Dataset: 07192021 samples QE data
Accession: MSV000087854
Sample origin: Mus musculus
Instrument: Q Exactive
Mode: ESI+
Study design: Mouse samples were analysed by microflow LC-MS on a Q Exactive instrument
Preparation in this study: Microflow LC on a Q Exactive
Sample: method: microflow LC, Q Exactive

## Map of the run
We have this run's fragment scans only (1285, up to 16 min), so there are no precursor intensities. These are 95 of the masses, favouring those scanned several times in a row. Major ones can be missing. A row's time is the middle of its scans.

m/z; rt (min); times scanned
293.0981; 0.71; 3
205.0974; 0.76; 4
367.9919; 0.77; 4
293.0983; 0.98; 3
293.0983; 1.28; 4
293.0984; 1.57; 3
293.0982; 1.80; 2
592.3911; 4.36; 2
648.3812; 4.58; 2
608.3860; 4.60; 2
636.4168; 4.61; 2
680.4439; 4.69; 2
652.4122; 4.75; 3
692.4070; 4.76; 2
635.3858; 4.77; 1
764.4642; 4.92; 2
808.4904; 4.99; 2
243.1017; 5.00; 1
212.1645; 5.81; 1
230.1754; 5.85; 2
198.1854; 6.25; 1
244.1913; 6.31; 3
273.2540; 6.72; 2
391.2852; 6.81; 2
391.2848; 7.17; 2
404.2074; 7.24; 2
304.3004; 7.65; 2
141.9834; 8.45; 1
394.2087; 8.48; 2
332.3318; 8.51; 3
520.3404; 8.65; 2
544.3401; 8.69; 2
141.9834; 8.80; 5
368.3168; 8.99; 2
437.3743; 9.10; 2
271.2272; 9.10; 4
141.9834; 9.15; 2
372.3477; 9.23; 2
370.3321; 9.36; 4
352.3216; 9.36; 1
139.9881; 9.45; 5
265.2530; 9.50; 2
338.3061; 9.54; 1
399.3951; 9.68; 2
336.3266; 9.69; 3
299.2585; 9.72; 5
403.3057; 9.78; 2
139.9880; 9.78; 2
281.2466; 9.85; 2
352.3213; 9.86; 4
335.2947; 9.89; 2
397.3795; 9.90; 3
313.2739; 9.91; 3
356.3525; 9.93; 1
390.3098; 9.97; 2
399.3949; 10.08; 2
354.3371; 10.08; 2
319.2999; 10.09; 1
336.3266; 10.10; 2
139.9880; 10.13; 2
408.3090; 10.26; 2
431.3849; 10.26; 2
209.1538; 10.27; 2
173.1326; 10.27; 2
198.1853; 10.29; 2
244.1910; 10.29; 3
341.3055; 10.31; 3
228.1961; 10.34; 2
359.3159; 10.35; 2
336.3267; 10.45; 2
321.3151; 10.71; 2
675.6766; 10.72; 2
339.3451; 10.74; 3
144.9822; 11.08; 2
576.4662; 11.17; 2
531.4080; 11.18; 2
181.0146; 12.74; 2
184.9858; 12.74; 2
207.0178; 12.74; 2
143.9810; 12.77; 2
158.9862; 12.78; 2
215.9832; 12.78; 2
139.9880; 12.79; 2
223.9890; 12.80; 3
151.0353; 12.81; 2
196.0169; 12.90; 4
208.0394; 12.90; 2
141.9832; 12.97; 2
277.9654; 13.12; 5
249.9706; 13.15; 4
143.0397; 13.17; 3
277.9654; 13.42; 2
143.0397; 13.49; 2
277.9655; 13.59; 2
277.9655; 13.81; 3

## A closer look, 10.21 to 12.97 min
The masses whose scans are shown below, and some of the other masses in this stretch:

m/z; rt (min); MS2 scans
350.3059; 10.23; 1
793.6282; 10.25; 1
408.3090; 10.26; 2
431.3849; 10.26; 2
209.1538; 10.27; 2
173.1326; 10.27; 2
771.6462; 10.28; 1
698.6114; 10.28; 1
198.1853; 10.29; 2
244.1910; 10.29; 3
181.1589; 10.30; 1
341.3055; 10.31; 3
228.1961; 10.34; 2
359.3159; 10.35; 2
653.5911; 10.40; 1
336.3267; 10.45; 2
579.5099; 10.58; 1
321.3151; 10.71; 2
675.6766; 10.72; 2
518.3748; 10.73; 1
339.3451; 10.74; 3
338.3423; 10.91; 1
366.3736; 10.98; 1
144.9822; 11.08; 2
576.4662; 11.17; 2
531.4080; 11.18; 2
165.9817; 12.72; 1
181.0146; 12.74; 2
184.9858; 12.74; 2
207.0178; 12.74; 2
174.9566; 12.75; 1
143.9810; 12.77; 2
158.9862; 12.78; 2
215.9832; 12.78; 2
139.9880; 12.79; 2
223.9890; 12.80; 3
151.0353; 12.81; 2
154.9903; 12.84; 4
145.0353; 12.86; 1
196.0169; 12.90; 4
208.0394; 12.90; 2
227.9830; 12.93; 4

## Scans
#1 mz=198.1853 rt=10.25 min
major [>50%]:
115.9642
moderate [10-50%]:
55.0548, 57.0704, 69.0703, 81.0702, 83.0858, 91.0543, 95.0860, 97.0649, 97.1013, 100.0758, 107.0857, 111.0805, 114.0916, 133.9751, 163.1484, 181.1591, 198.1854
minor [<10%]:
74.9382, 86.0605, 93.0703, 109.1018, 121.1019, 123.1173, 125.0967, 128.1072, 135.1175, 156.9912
The ion is C12H24NO+. Estimated probability 0.99.
Annotated peaks:
- 55.0548 C4H7+ (C8H17NO lost)
- 57.0704 C4H9+ (C8H15NO lost)
- 69.0703 C5H9+ (C7H15NO lost)
- 81.0702 C6H9+ (C6H15NO lost)
- 83.0858 C6H11+ (C6H13NO lost)
- 86.0605 C4H8NO+ (C8H16 lost)
- 91.0543 C7H7+
- 93.0703 C7H9+
- 95.0860 C7H11+ (C5H13NO lost)
- 97.0649 C6H9O+ (C6H15N lost)
- 97.1013 C7H13+ (C5H11NO lost)
- 100.0758 C5H10NO+ (C7H14 lost)
- 107.0857 C8H11+
- 109.1018 C8H13+ (C4H11NO lost)
- 111.0805 C7H11O+ (C5H13N lost)
- 114.0916 C6H12NO+ (C6H12 lost)
- 121.1019 C9H13+
- 123.1173 C9H15+ (C3H9NO lost)
- 125.0967 C8H13O+ (C4H11N lost)
- 128.1072 C7H14NO+ (C5H10 lost)
- 135.1175 C10H15+
- 163.1484 C12H19+ (H2O + NH3 lost)
- 181.1591 C12H21O+ (NH3 lost)
- 198.1854 C12H24NO+ (precursor)

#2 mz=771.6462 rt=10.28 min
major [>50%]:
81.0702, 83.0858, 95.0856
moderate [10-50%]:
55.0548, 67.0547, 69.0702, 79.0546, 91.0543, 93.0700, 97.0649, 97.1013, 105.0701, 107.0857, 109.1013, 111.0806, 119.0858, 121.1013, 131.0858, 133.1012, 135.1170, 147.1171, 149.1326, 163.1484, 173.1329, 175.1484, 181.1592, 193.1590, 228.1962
Unassigned.

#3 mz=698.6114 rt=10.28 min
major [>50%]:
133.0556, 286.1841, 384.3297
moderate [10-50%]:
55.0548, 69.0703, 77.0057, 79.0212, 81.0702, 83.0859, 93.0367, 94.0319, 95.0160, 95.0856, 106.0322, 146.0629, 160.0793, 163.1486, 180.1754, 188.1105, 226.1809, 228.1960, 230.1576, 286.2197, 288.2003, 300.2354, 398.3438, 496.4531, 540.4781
Unknown.

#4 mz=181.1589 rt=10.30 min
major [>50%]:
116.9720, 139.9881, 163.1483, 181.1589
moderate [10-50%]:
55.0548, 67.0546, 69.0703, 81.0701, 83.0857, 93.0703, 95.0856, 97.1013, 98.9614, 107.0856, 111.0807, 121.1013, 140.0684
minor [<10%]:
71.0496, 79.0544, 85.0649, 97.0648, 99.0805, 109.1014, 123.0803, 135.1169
The ion is C12H21O+. Estimated probability 1.00.
Annotated peaks:
- 55.0548 C4H7+ (C8H14O lost)
- 67.0546 C5H7+ (C7H14O lost)
- 69.0703 C5H9+ (C7H12O lost)
- 71.0496 C4H7O+ (C8H14 lost)
- 79.0544 C6H7+ (C6H14O lost)
- 81.0701 C6H9+ (C6H12O lost)
- 83.0857 C6H11+ (C6H10O lost)
- 85.0649 C5H9O+ (C7H12 lost)
- 93.0703 C7H9+ (C5H12O lost)
- 95.0856 C7H11+ (C5H10O lost)
- 97.0648 C6H9O+ (C6H12 lost)
- 97.1013 C7H13+ (C5H8O lost)
- 99.0805 C6H11O+ (C6H10 lost)
- 107.0856 C8H11+ (C4H10O lost)
- 109.1014 C8H13+ (C4H8O lost)
- 111.0807 C7H11O+ (C5H10 lost)
- 121.1013 C9H13+ (C3H8O lost)
- 123.0803 C8H11O+ (C4H10 lost)
- 135.1169 C10H15+ (C2H6O lost)
- 163.1483 C12H19+ (H2O lost)
- 181.1589 C12H21O+ (precursor)

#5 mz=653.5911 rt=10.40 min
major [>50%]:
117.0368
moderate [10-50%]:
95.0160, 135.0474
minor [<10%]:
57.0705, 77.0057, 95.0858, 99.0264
Candidate ion formulas, none certain: C41H81O3S+, score 0.19.

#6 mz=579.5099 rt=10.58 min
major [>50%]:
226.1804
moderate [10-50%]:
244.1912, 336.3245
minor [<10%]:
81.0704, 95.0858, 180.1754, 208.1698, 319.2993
Candidate ion formulas, none certain: C35H67N2O4+, score 0.71. Under C35H67N2O4+: fragments: 319.2993 C22H39O+, 244.1912 C13H26NO3+, 226.1804 C13H24NO2+, 208.1698 C13H22NO+, 180.1754 C12H22N+, 95.0858 C7H11+, 81.0704 C6H9+.

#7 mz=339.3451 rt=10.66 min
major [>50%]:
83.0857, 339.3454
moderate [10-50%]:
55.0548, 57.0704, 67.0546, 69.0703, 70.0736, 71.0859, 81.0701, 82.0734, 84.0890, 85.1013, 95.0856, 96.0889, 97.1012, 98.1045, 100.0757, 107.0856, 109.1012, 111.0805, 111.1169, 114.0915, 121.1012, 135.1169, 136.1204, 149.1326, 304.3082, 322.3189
A weak lead: FA 22:1 amide, C22H43NO, [M+H]+. The selected precursor is its M+1 isotope peak. Estimated probability 0.56.

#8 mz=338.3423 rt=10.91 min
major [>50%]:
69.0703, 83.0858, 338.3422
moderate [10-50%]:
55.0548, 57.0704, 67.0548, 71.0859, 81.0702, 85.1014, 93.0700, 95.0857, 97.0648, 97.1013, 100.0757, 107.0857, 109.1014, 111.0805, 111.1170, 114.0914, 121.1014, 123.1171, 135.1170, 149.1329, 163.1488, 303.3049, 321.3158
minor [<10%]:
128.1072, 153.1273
Ion C22H44NO+, likely [M+H]+ of C22H43NO; structure open. Estimated probability 0.95.
Annotated peaks:
- 55.0548 C4H7+
- 57.0704 C4H9+
- 67.0548 C5H7+
- 69.0703 C5H9+
- 71.0859 C5H11+
- 81.0702 C6H9+
- 83.0858 C6H11+
- 85.1014 C6H13+
- 93.0700 C7H9+
- 95.0857 C7H11+
- 97.0648 C6H9O+
- 97.1013 C7H13+
- 100.0757 C5H10NO+
- 107.0857 C8H11+
- 109.1014 C8H13+
- 111.0805 C7H11O+
- 111.1170 C8H15+
- 114.0914 C6H12NO+
- 121.1014 C9H13+
- 123.1171 C9H15+
- 128.1072 C7H14NO+
- 135.1170 C10H15+
- 149.1329 C11H17+
- 153.1273 C10H17O+ (C12H27N lost)
- 163.1488 C12H19+
- 303.3049 C22H39+ (H2O + NH3 lost)
- 321.3158 C22H41O+ (NH3 lost)
- 338.3422 C22H44NO+ (precursor)

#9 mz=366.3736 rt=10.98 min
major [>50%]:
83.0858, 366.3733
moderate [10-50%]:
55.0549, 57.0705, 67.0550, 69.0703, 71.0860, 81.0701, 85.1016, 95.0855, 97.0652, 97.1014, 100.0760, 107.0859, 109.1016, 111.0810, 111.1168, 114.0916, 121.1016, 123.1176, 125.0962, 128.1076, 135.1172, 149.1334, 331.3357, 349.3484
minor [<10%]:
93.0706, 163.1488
Ion C24H48NO+, likely [M+H]+ of C24H47NO; structure open. Estimated probability 0.95.
Annotated peaks:
- 55.0549 C4H7+
- 57.0705 C4H9+
- 67.0550 C5H7+
- 69.0703 C5H9+
- 71.0860 C5H11+
- 81.0701 C6H9+
- 83.0858 C6H11+
- 85.1016 C6H13+
- 93.0706 C7H9+
- 95.0855 C7H11+
- 97.0652 C6H9O+
- 97.1014 C7H13+
- 100.0760 C5H10NO+
- 107.0859 C8H11+
- 109.1016 C8H13+
- 111.0810 C7H11O+
- 111.1168 C8H15+
- 114.0916 C6H12NO+
- 121.1016 C9H13+
- 123.1176 C9H15+
- 125.0962 C8H13O+
- 128.1076 C7H14NO+
- 135.1172 C10H15+
- 149.1334 C11H17+
- 163.1488 C12H19+
- 331.3357 C24H43+ (H2O + NH3 lost)
- 366.3733 C24H48NO+ (precursor)

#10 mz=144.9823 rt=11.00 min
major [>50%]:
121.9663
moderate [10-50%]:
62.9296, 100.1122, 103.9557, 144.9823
Likely inorganic or metal-containing ion. Estimated probability 0.80.

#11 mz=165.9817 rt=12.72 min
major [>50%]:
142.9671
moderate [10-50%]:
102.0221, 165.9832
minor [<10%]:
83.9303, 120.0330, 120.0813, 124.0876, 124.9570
Likely inorganic or metal-containing ion. Estimated probability 0.80.

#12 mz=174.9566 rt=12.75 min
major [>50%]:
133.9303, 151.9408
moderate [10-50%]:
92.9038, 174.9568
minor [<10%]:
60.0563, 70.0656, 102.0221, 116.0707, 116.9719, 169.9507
Likely inorganic or metal-containing ion. Estimated probability 0.80.

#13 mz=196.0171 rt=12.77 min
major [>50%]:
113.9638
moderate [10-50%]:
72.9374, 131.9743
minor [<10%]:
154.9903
Likely inorganic or metal-containing ion. Estimated probability 0.80.

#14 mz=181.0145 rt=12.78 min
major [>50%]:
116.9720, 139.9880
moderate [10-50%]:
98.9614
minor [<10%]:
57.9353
Likely inorganic or metal-containing ion. Estimated probability 0.80.

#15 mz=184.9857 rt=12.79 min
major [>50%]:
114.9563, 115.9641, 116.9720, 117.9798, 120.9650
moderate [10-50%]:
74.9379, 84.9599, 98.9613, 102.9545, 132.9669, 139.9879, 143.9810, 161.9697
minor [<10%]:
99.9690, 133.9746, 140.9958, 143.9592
Likely inorganic or metal-containing ion. Estimated probability 0.80.

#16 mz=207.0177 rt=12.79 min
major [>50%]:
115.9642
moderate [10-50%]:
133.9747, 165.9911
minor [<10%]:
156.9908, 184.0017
Likely inorganic or metal-containing ion. Estimated probability 0.80.

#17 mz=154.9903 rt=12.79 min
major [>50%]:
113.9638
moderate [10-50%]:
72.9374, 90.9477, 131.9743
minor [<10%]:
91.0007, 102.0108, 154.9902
Likely inorganic or metal-containing ion. Estimated probability 0.80.

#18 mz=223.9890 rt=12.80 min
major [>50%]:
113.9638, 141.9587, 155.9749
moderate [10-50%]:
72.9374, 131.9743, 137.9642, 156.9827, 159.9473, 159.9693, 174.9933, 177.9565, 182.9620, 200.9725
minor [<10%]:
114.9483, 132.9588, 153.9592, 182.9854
Likely inorganic or metal-containing ion. Estimated probability 0.80.

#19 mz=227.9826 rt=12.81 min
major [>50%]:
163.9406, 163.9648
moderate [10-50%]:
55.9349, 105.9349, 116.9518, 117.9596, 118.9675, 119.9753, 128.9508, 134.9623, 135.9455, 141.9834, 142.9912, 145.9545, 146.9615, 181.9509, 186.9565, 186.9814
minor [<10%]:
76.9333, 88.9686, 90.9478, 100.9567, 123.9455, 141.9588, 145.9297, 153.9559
Likely inorganic or metal-containing ion. Estimated probability 0.80.

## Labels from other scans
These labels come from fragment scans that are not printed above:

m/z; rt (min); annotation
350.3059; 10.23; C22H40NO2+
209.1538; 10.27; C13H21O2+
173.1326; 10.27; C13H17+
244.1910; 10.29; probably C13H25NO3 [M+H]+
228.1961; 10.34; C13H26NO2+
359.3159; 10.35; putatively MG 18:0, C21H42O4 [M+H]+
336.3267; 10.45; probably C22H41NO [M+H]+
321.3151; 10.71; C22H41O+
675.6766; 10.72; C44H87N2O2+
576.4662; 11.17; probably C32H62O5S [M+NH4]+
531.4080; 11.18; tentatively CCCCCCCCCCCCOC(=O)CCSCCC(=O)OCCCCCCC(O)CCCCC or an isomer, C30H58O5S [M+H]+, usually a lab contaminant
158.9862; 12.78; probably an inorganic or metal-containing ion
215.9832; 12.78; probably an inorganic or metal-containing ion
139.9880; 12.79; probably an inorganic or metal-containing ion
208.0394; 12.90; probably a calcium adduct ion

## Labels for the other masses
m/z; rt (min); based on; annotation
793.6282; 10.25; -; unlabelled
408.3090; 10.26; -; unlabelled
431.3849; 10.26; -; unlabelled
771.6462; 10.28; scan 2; unlabelled
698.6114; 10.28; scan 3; unlabelled
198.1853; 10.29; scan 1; C12H24NO+
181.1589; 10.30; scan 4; C12H21O+
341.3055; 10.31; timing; probably [M+H-H2O]+ of the molecule that gives 359.3159 (putatively MG 18:0)
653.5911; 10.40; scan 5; unlabelled
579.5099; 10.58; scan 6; unlabelled
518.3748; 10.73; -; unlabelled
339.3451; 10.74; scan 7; perhaps an isotope peak of C22H44NO+
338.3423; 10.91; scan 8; probably C22H43NO [M+H]+
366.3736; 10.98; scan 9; probably C24H47NO [M+H]+
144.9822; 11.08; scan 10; probably an inorganic or metal-containing ion
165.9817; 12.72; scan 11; probably an inorganic or metal-containing ion
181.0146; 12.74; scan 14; probably an inorganic or metal-containing ion
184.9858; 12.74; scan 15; probably an inorganic or metal-containing ion
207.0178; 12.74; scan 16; probably an inorganic or metal-containing ion
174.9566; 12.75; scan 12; probably an inorganic or metal-containing ion
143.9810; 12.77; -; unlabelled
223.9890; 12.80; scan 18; probably an inorganic or metal-containing ion
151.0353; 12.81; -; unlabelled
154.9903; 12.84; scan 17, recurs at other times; probably an inorganic or metal-containing ion (perhaps background, or a peak's tail)
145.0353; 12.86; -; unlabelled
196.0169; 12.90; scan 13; probably an inorganic or metal-containing ion
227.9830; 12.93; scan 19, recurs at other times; probably an inorganic or metal-containing ion (perhaps background, or a peak's tail)

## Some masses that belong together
- At 10.35 min, 2 masses probably come from one molecule, putatively MG 18:0 (C21H42O4): 359.3159 [M+H]+ and 341.3055 [M+H-H2O]+.